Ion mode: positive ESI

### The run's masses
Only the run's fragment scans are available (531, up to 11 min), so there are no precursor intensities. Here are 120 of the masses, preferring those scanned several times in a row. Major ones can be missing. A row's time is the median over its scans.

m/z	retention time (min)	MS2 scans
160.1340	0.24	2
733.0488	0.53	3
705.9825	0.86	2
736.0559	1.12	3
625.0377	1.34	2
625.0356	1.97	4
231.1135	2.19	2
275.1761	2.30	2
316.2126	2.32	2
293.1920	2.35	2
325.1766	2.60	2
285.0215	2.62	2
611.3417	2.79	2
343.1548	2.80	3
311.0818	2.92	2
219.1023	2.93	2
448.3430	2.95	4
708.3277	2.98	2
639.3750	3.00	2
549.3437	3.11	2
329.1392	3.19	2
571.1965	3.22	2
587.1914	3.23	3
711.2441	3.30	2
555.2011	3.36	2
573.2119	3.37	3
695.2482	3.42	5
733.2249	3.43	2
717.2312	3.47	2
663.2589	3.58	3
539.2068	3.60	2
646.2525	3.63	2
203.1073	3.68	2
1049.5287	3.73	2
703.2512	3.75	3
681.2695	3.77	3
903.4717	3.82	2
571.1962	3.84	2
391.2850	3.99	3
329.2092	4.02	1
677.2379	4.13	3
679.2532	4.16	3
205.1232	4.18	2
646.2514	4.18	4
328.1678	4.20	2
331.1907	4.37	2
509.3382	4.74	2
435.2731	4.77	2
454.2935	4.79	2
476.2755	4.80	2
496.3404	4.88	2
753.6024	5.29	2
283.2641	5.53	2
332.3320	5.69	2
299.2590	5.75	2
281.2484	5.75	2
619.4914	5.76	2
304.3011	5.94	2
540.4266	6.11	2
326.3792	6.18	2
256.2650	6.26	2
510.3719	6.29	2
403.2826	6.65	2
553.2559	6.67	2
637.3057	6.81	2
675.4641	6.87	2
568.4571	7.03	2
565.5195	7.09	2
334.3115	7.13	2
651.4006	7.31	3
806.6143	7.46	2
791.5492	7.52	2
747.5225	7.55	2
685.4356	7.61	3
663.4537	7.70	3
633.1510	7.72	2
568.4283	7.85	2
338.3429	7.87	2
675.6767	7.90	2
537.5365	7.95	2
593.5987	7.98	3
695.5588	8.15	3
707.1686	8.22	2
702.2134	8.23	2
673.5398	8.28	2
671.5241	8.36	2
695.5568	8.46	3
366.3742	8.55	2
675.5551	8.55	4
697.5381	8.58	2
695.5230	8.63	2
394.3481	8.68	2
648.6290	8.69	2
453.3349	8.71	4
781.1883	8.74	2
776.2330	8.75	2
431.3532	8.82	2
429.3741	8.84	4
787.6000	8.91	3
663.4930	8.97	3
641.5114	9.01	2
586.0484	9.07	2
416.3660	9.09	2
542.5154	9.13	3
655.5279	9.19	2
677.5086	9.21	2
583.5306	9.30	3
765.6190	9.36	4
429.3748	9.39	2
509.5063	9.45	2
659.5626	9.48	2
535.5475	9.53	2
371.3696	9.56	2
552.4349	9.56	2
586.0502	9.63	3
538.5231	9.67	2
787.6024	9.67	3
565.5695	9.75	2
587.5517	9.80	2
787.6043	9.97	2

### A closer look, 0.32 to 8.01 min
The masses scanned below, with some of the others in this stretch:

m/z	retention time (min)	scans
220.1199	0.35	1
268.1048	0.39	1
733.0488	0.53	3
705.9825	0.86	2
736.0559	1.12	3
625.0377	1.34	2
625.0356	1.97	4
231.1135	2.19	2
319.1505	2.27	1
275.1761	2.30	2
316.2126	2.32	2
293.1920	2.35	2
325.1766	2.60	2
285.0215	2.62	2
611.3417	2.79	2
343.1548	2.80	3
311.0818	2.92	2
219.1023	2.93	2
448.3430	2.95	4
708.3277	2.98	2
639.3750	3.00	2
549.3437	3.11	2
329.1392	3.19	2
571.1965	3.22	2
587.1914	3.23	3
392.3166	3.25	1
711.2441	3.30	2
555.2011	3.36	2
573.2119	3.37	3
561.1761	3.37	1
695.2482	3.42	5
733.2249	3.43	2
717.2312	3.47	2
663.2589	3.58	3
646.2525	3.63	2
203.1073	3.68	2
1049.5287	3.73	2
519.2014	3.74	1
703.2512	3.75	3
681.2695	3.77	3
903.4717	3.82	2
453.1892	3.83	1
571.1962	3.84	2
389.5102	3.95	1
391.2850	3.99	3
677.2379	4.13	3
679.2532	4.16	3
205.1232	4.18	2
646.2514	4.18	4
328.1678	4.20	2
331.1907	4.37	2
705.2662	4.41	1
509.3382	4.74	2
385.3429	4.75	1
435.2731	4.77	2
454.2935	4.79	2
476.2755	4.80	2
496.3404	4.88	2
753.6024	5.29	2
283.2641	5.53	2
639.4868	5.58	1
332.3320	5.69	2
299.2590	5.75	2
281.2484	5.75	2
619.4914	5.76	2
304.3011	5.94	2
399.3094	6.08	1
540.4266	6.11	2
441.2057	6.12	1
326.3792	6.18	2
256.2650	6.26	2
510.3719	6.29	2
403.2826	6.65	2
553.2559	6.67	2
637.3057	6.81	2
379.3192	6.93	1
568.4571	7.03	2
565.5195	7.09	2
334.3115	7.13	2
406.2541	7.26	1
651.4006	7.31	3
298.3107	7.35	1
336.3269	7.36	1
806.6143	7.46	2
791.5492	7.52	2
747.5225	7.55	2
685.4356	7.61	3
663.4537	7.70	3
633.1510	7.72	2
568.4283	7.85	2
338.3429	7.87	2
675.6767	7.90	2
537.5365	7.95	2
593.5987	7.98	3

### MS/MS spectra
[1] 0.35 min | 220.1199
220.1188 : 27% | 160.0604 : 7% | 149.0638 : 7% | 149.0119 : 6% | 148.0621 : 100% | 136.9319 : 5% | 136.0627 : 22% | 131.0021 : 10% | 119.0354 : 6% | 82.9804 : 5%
[M+H]+ of C10H13N5O; a weak lead is Zeatin, CC(=CCNc1nc[nH]c2ncnc1-2)CO or something close to it. This scan alone may not settle the call.
Peak formulas, by exact mass: 220.1188 C10H14N5O+ (precursor); 148.0621 C6H6N5+; 136.0627 C5H6N5+; 119.0354 C5H3N4+
Chance of each structure for C10H13N5O [M+H]+: 11% 3-ethyl-1-(7H-purin-6-yl)azetidin-3-ol, CCC1(O)CN(c2ncnc3nc[nH]c23)C1; 11% Zeatin, CC(=CCNc1nc[nH]c2ncnc1-2)CO; 3% CC1(C)OC1CNc1ncnc2nc[nH]c12 (in silico); 75% not listed

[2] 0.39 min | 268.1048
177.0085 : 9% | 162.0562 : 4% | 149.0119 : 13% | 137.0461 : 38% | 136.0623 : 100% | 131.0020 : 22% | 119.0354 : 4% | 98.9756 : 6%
Tentatively Adenosine, Nc1ncnc2c1ncn2C1OC(CO)C(O)C1O (C10H13N5O4, [M+H]+). Class: Purine nucleosides.
Peak formulas, by exact mass: 137.0461 C5H5N4O+; 136.0623 C5H6N5+
Chance of each structure for C10H13N5O4 [M+H]+: 66% Adenosine, Nc1ncnc2c1ncn2C1OC(CO)C(O)C1O; 34% not listed

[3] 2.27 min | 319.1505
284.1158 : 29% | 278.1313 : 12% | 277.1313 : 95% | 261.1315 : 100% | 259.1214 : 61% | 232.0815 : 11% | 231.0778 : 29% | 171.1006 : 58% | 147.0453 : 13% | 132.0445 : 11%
Ion formula probably C14H19N6O3+. This scan alone may not settle the call.
Peak formulas, by exact mass: 284.1158 C14H14N5O2+; 277.1313 C13H17N4O3+; 259.1214 C13H15N4O2+; 231.0778 C12H11N2O3+; 147.0453 C9H7O2+; 132.0445 C8H6NO+

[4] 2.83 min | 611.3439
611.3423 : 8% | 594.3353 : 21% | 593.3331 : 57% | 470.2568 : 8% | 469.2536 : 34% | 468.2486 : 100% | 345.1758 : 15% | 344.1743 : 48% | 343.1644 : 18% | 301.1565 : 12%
Ion C33H47N4O7+, likely [M+H]+ of C33H46N4O7; structure open.

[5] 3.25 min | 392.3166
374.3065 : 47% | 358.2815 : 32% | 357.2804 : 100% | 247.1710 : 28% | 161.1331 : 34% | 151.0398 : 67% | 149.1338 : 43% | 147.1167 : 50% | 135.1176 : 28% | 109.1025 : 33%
Ion C24H42NO3+, likely [M+H]+ of C24H41NO3; structure open.
Peak formulas, by exact mass: 374.3065 C24H40NO2+; 357.2804 C24H37O2+; 247.1710 C16H23O2+; 161.1331 C12H17+; 151.0398 C8H7O3+; 149.1338 C11H17+; 147.1167 C11H15+; 135.1176 C10H15+; 109.1025 C8H13+
Chance of each structure for C24H41NO3 [M+H]+: 11% CC(CCC(=O)O)C1CCC2C3C(O)CC4CC(N)CCC4(C)C3CCC12C; 8% CC(CCC(=O)O)C1CCC2C3CCC4CC(N)CCC4(C)C3CC(O)C12C; 81% not listed

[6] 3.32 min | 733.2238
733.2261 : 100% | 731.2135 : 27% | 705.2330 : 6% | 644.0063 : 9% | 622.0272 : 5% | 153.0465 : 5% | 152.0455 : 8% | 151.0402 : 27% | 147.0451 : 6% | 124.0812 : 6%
Ion formula probably C40H38NaO12+. Another ion of the same compound would help confirm this.

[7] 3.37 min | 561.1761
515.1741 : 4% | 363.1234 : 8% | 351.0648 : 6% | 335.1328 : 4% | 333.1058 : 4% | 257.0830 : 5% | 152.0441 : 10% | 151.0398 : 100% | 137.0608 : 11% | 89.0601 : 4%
Tentative formulas, best first: C26H30ClN4O8+, score 0.10.

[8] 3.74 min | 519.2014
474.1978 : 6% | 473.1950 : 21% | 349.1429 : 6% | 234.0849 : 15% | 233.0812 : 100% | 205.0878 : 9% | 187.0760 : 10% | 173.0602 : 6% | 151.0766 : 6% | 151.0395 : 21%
Ion formula probably C30H31O8+.
Peak formulas, by exact mass: 233.0812 C13H13O4+; 205.0878 C12H13O3+; 187.0760 C12H11O2+; 173.0602 C11H9O2+; 151.0766 C9H11O2+; 151.0395 C8H7O3+

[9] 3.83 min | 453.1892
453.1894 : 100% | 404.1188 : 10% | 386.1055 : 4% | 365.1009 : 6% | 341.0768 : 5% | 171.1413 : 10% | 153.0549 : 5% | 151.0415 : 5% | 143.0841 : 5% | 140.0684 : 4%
Ion formula probably C24H30NaO7+.

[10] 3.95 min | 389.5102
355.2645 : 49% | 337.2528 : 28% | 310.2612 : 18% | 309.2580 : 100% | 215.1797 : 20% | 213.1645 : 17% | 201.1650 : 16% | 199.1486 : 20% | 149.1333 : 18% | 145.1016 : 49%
By mass alone: 149.1333 C11H17+, 145.1016 C11H13+.

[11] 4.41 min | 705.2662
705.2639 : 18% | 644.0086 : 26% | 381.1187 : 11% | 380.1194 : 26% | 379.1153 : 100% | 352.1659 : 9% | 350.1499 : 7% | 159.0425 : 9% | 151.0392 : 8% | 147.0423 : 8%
Tentative formulas, best first: C35H40F3N2O10+, score 0.81. The first would be C35H39F3N2O10 as [M+H]+. If C35H40F3N2O10+: peaks explained: 151.0392 C8H7O3+, 147.0423 C7H6F3+.

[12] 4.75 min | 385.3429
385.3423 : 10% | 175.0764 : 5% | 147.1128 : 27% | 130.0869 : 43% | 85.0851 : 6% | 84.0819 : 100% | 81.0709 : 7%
Ion C22H45N2O3+, likely [M+H]+ of C22H44N2O3; structure open. Class: Carboxylic acids and derivatives.
Peak formulas, by exact mass: 385.3423 C22H45N2O3+ (precursor); 147.1128 C6H15N2O2+; 130.0869 C6H12NO2+; 84.0819 C5H10N+; 81.0709 C6H9+
Chance of each structure for C22H44N2O3 [M+H]+: 23% Lys-C16:0, CCCCCCCCCCCCCCCC(=O)NC(CCCCN)C(=O)O; 4% CCC(C)CC(C)CCCCCCCCC(=O)NC(CCCCN)C(=O)O (in silico); 73% not listed

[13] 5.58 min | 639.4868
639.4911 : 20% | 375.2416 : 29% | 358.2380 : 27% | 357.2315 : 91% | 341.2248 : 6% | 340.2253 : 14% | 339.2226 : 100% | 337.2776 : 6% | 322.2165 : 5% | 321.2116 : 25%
Tentative formulas, best first: C36H68N2O5P+, score 0.10.

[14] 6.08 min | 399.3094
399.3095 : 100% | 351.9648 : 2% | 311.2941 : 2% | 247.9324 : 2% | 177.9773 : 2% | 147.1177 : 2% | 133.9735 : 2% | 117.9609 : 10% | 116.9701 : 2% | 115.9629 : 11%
By mass alone: 147.1177 C11H15+.

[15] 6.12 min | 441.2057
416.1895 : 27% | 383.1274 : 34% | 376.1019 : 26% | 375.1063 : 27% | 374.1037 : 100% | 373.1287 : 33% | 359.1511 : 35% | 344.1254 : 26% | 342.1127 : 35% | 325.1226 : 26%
Reads as metal adduct ion.

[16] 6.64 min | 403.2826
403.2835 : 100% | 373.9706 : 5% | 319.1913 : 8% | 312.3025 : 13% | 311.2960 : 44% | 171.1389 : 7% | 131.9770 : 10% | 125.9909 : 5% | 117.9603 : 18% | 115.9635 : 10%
Ion C23H40NaO4+, likely [M+Na]+ of C23H40O4; structure open. This scan alone may not settle the call.
Peak formulas, by exact mass: 403.2835 C23H40NaO4+ (precursor); 319.1913 C17H28NaO4+; 311.2960 C20H39O2+; 171.1389 C10H19O2+
Chance of each structure for C23H40O4 [M+Na]+: 13% COC(=O)CC(C)CCC1C(C)(OC(C)=O)CCC2C(C)(C)CCCC21C; 4% isopersin, CCCCCC=CCC=CCCCCCCCC(=O)CC(CO)OC(C)=O; 3% CC(=O)OC(C)(C)CCCC(C)CCCCC(C)CC1CC(C)=CC(=O)O1 (in silico); 80% not listed

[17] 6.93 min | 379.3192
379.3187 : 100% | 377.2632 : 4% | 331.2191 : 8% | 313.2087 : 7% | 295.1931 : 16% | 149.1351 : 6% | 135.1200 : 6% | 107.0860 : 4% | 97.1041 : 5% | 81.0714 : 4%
Ion formula probably C22H44NaO3+. Another ion of the same compound would help confirm this.

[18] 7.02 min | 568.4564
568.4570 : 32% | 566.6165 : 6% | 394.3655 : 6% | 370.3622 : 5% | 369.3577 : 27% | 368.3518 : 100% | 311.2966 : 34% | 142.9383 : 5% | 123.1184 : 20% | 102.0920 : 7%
Ion formula probably C33H62NO6+. This scan alone may not settle the call.

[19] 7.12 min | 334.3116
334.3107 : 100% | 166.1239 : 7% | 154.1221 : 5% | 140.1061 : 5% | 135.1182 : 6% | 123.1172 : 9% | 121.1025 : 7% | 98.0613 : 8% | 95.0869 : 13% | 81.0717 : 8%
Composition C22H40NO+; not identified further.
Peak formulas, by exact mass: 334.3107 C22H40NO+ (precursor); 166.1239 C10H16NO+; 135.1182 C10H15+; 123.1172 C9H15+; 121.1025 C9H13+; 98.0613 C5H8NO+; 95.0869 C7H11+

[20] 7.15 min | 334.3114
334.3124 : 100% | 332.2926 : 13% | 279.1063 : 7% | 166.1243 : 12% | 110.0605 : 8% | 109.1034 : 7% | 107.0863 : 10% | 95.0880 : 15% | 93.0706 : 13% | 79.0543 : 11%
Ion formula probably C22H40NO+.

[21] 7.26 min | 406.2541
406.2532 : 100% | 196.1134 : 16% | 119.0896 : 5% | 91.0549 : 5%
Likely diAMS, CC(C)(c1ccccc1)c1ccc(Nc2ccc(C(C)(C)c3ccccc3)cc2)cc1 (C30H31N, [M+H]+).
Peak formulas, by exact mass: 406.2532 C30H32N+ (precursor); 196.1134 C14H14N+; 91.0549 C7H7+
Chance of each structure for C30H31N [M+H]+: 83% diAMS, CC(C)(c1ccccc1)c1ccc(Nc2ccc(C(C)(C)c3ccccc3)cc2)cc1; 17% not listed

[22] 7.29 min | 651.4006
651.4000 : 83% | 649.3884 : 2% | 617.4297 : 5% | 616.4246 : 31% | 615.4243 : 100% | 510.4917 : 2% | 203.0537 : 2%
Ion C35H61ClNaO7+, likely [M+Na]+ of C35H61ClO7; structure open.
Peak formulas, by exact mass: 651.4000 C35H61ClNaO7+ (precursor); 615.4243 C35H60NaO7+
Chance of each structure for C35H61ClO7 [M+Na]+: 46% CCC(CCC(C)C1CCC2C3CC(Cl)C4(O)CC(OC5OC(CO)C(O)C(O)C5O)CCC4(C)C3CCC12C)C(C)C; 54% not listed

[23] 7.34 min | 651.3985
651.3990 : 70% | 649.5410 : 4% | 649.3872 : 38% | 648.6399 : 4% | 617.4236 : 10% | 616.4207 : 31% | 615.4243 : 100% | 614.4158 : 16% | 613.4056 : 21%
Ion C35H61ClNaO7+, likely [M+Na]+ of C35H61ClO7; structure open.

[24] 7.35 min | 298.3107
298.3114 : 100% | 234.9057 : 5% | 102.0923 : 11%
Ion C19H40NO+, likely [M+H]+ of C19H39NO; structure open. This scan alone may not settle the call.
Peak formulas, by exact mass: 298.3114 C19H40NO+ (precursor); 102.0923 C5H12NO+
Chance of each structure for C19H39NO [M+H]+: 6% N-tetradecylpentanamide, CCCCCCCCCCCCCCNC(=O)CCCC; 4% N-methyloctadecanamide, CCCCCCCCCCCCCCCCCC(=O)NC; 90% not listed

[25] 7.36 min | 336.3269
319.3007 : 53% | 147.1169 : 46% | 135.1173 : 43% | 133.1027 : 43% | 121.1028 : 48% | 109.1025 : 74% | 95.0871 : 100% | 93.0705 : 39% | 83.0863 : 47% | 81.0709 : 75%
Composition C22H42NO+; not identified further.
Peak formulas, by exact mass: 319.3007 C22H39O+; 147.1169 C11H15+; 135.1173 C10H15+; 133.1027 C10H13+; 109.1025 C8H13+; 93.0705 C7H9+; 83.0863 C6H11+; 81.0709 C6H9+

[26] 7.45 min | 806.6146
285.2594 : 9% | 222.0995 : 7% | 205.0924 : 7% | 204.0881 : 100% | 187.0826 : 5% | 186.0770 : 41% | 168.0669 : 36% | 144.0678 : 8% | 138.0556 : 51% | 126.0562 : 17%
By mass alone: 168.0669 C8H10NO3+, 126.0562 C6H8NO2+.

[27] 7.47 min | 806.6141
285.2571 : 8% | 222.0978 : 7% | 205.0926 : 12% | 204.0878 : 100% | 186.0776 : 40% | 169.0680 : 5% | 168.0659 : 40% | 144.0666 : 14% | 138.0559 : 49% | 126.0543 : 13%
By mass alone: 144.0666 C6H10NO3+, 138.0559 C7H8NO2+.

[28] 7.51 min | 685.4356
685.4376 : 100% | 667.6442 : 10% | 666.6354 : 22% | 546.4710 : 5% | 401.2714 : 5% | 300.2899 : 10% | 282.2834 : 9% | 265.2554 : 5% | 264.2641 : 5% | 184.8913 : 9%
Ion formula probably C42H63NaO4P+. Another ion of the same compound would help confirm this.

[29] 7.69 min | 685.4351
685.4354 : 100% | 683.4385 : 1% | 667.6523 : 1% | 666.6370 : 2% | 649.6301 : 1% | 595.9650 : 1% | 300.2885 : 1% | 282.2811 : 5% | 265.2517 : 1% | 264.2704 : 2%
Composition C42H63NaO4P+; not identified further. Another ion of the same compound would help confirm this.

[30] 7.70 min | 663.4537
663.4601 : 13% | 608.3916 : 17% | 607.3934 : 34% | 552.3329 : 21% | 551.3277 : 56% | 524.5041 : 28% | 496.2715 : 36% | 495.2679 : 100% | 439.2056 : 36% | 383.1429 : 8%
[M+H]+ of Tris(2,4-di-tert-butylphenyl)phosphate (C42H63O4P); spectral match. CC(C)(C)c1ccc(OP(=O)(Oc2ccc(C(C)(C)C)cc2C(C)(C)C)Oc2ccc(C(C)(C)C)cc2C(C)(C)C)c(C(C)(C)C)c1.
Peak formulas, by exact mass: 663.4601 C42H64O4P+ (precursor); 607.3934 C38H56O4P+; 495.2679 C30H40O4P+; 439.2056 C26H32O4P+; 383.1429 C22H24O4P+

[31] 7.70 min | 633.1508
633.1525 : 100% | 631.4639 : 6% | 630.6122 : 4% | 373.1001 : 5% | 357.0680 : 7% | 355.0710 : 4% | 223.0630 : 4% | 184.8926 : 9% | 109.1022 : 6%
Reads as siloxane background ion. This scan alone may not settle the call.

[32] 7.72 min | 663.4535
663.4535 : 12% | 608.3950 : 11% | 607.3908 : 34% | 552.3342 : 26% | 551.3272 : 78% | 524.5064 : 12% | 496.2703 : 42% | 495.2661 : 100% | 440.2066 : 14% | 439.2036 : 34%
[M+H]+, C42H63O4P, c1cc(OP(=O)(Oc2ccc(C(C)(C)C)cc2C(C)(C)C)Oc2ccc(C(C)(C)C)cc2C(C)(C)C)c(C(C)(C)C)cc1C(C)(C)C, Tris(2,4-di-tert-butylphenyl)phosphate [level 2] A positional isomer or stereoisomer could give the same spectrum.
Peak formulas, by exact mass: 495.2661 C30H40O4P+; 439.2036 C26H32O4P+

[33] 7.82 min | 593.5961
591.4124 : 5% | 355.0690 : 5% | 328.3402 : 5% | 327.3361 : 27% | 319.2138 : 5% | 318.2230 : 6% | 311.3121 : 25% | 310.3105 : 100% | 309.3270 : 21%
[M+H]+ of C38H76N2O2; a weak lead is CCCCCCCCCCCCCCCCCC(=O)NCCNC(=O)CCCCCCCCCCCCCCCCC or something close to it. This scan alone may not settle the call.
Peak formulas, by exact mass: 310.3105 C20H40NO+; 309.3270 C20H41N2+

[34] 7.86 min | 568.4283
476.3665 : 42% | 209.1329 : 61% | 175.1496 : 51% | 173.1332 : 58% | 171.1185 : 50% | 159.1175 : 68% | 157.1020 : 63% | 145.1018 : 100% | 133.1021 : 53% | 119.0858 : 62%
By mass alone: 173.1332 C13H17+, 171.1185 C13H15+, 159.1175 C12H15+, 157.1020 C12H13+, 145.1018 C11H13+, 133.1021 C10H13+, 119.0858 C9H11+. Tentative formulas, best first: C38H54N3O+, score 0.09.

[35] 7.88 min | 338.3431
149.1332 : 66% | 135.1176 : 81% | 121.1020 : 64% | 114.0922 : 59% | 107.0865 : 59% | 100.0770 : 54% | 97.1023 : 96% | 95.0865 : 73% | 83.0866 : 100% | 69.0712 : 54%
Composition C22H44NO+; not identified further.
Peak formulas, by exact mass: 149.1332 C11H17+; 135.1176 C10H15+; 121.1020 C9H13+; 114.0922 C6H12NO+; 107.0865 C8H11+; 100.0770 C5H10NO+; 97.1023 C7H13+; 95.0865 C7H11+; 83.0866 C6H11+; 69.0712 C5H9+

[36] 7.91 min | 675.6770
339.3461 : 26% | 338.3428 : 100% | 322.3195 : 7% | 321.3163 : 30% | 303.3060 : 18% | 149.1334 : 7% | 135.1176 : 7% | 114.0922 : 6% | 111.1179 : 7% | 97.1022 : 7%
Composition C44H87N2O2+; not identified further.
Peak formulas, by exact mass: 338.3428 C22H44NO+; 321.3163 C22H41O+; 303.3060 C22H39+; 149.1334 C11H17+; 135.1176 C10H15+; 114.0922 C6H12NO+; 111.1179 C8H15+; 97.1022 C7H13+

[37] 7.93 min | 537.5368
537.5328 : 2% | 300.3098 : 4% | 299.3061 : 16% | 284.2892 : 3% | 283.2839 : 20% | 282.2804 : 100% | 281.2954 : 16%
[M+H]+ of C34H68N2O2; a weak lead is N-[2-(hexadecanoylamino)ethyl]hexadecanamide, CCCCCCCCCCCCCCCC(=O)NCCNC(=O)CCCCCCCCCCCCCCC or something close to it.
Peak formulas, by exact mass: 537.5328 C34H69N2O2+ (precursor); 299.3061 C18H39N2O+; 282.2804 C18H36NO+; 281.2954 C18H37N2+

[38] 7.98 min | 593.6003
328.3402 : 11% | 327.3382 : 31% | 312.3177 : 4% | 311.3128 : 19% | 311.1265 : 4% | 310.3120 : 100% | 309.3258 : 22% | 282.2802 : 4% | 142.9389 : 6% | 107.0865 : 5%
[M+H]+ of C38H76N2O2; a weak lead is CCCCCCCCCCCCCCCCCC(=O)NCCNC(=O)CCCCCCCCCCCCCCCCC or something close to it. This scan alone may not settle the call.
Peak formulas, by exact mass: 327.3382 C20H43N2O+; 310.3120 C20H40NO+; 282.2802 C18H36NO+; 107.0865 C8H11+

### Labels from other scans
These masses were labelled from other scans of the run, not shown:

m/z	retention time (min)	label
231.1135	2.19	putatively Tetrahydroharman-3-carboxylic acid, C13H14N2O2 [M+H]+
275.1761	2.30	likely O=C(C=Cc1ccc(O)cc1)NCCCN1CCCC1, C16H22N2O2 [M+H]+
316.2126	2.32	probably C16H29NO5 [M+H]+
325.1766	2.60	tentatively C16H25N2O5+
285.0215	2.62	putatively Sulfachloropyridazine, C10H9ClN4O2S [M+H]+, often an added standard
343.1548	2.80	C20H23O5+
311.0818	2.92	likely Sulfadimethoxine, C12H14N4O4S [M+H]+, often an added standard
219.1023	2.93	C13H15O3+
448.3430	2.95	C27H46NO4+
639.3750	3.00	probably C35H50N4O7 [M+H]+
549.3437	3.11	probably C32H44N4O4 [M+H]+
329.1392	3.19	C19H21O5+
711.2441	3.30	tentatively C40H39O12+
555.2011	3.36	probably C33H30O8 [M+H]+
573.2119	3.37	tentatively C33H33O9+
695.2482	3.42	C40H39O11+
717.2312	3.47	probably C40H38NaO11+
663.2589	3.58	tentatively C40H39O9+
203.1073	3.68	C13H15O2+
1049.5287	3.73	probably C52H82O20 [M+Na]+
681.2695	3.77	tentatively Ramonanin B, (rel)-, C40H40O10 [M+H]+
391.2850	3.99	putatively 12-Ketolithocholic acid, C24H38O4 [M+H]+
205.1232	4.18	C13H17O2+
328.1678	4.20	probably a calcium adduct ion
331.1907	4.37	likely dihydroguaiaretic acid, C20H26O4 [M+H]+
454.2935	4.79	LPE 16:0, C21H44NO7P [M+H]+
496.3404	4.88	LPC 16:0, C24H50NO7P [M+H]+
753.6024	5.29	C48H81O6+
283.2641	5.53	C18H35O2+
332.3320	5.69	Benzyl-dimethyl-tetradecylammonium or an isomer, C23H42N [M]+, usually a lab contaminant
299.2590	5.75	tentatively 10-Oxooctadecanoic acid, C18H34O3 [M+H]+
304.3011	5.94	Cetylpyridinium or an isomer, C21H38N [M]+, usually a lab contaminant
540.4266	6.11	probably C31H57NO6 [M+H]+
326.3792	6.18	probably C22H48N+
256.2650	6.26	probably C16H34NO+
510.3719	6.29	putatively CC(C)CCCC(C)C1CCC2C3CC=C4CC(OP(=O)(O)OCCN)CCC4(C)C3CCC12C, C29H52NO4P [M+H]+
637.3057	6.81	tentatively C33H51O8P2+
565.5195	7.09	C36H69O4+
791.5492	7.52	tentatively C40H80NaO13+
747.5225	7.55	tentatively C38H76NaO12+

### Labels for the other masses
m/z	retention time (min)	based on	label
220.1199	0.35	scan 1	tentatively Zeatin or an isomer, C10H13N5O [M+H]+
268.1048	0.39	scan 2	tentatively Adenosine, C10H13N5O4 [M+H]+
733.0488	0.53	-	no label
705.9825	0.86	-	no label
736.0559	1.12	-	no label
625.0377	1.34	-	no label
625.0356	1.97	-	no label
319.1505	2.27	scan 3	tentatively C14H19N6O3+
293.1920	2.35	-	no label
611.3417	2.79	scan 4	probably C33H46N4O7 [M+H]+
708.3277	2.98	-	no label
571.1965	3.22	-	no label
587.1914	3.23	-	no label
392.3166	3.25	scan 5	probably C24H41NO3 [M+H]+
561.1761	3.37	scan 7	no label
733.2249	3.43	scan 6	tentatively C40H38NaO12+
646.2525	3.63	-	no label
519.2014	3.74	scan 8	tentatively C30H31O8+
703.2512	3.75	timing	probably [M+Na]+ of the molecule that gives 681.2695 (tentatively Ramonanin B, (rel)-)
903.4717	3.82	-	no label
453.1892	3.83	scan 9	tentatively C24H30NaO7+
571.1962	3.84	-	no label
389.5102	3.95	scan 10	no label
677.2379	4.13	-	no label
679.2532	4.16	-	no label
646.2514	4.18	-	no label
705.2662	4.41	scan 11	no label
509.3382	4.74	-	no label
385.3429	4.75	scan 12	probably C22H44N2O3 [M+H]+
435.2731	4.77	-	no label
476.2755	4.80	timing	probably [M+Na]+ of the molecule that gives 454.2935 (LPE 16:0)
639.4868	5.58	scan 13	no label
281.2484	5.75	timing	probably [M+H-H2O]+ of the molecule that gives 299.2590 (tentatively 10-Oxooctadecanoic acid)
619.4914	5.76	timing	probably [2M+Na]+ of the molecule that gives 299.2590 (tentatively 10-Oxooctadecanoic acid)
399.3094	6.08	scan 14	no label
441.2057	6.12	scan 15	probably a metal adduct ion
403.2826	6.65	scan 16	probably C23H40O4 [M+Na]+
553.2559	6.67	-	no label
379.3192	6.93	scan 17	tentatively C22H44NaO3+
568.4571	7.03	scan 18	tentatively C33H62NO6+
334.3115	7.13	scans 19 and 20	C22H40NO+
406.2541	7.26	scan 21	likely diAMS, C30H31N [M+H]+, usually a lab contaminant
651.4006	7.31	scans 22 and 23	probably C35H61ClO7 [M+Na]+
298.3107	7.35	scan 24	probably C19H39NO [M+H]+
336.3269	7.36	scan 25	C22H42NO+
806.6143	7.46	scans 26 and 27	no label
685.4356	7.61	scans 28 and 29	tentatively C42H63NaO4P+
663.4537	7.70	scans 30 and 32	putatively Tris(2,4-di-tert-butylphenyl)phosphate, C42H63O4P [M+H]+, usually a lab contaminant
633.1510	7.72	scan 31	probably a siloxane background ion
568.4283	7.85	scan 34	no label
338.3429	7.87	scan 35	C22H44NO+
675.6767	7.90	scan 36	C44H87N2O2+
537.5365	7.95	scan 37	tentatively N-[2-(hexadecanoylamino)ethyl]hexadecanamide or an isomer, C34H68N2O2 [M+H]+, usually a lab contaminant
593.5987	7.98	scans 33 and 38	tentatively CCCCCCCCCCCCCCCCCC(=O)NCCNC(=O)CCCCCCCCCCCCCCCCC or an isomer, C38H76N2O2 [M+H]+, usually a lab contaminant

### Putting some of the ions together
- At 3.77 min, 2 masses probably come from one molecule, tentatively Ramonanin B, (rel)- (C40H40O10): 681.2695 [M+H]+ and 703.2512 [M+Na]+.
- At 4.79 min, 2 masses probably come from one molecule, LPE 16:0 (C21H44NO7P): 454.2935 [M+H]+ and 476.2755 [M+Na]+.
- At 5.75 min, 3 masses probably come from one molecule, tentatively 10-Oxooctadecanoic acid (C18H34O3): 299.2590 [M+H]+, 281.2484 [M+H-H2O]+ and 619.4914 [2M+Na]+.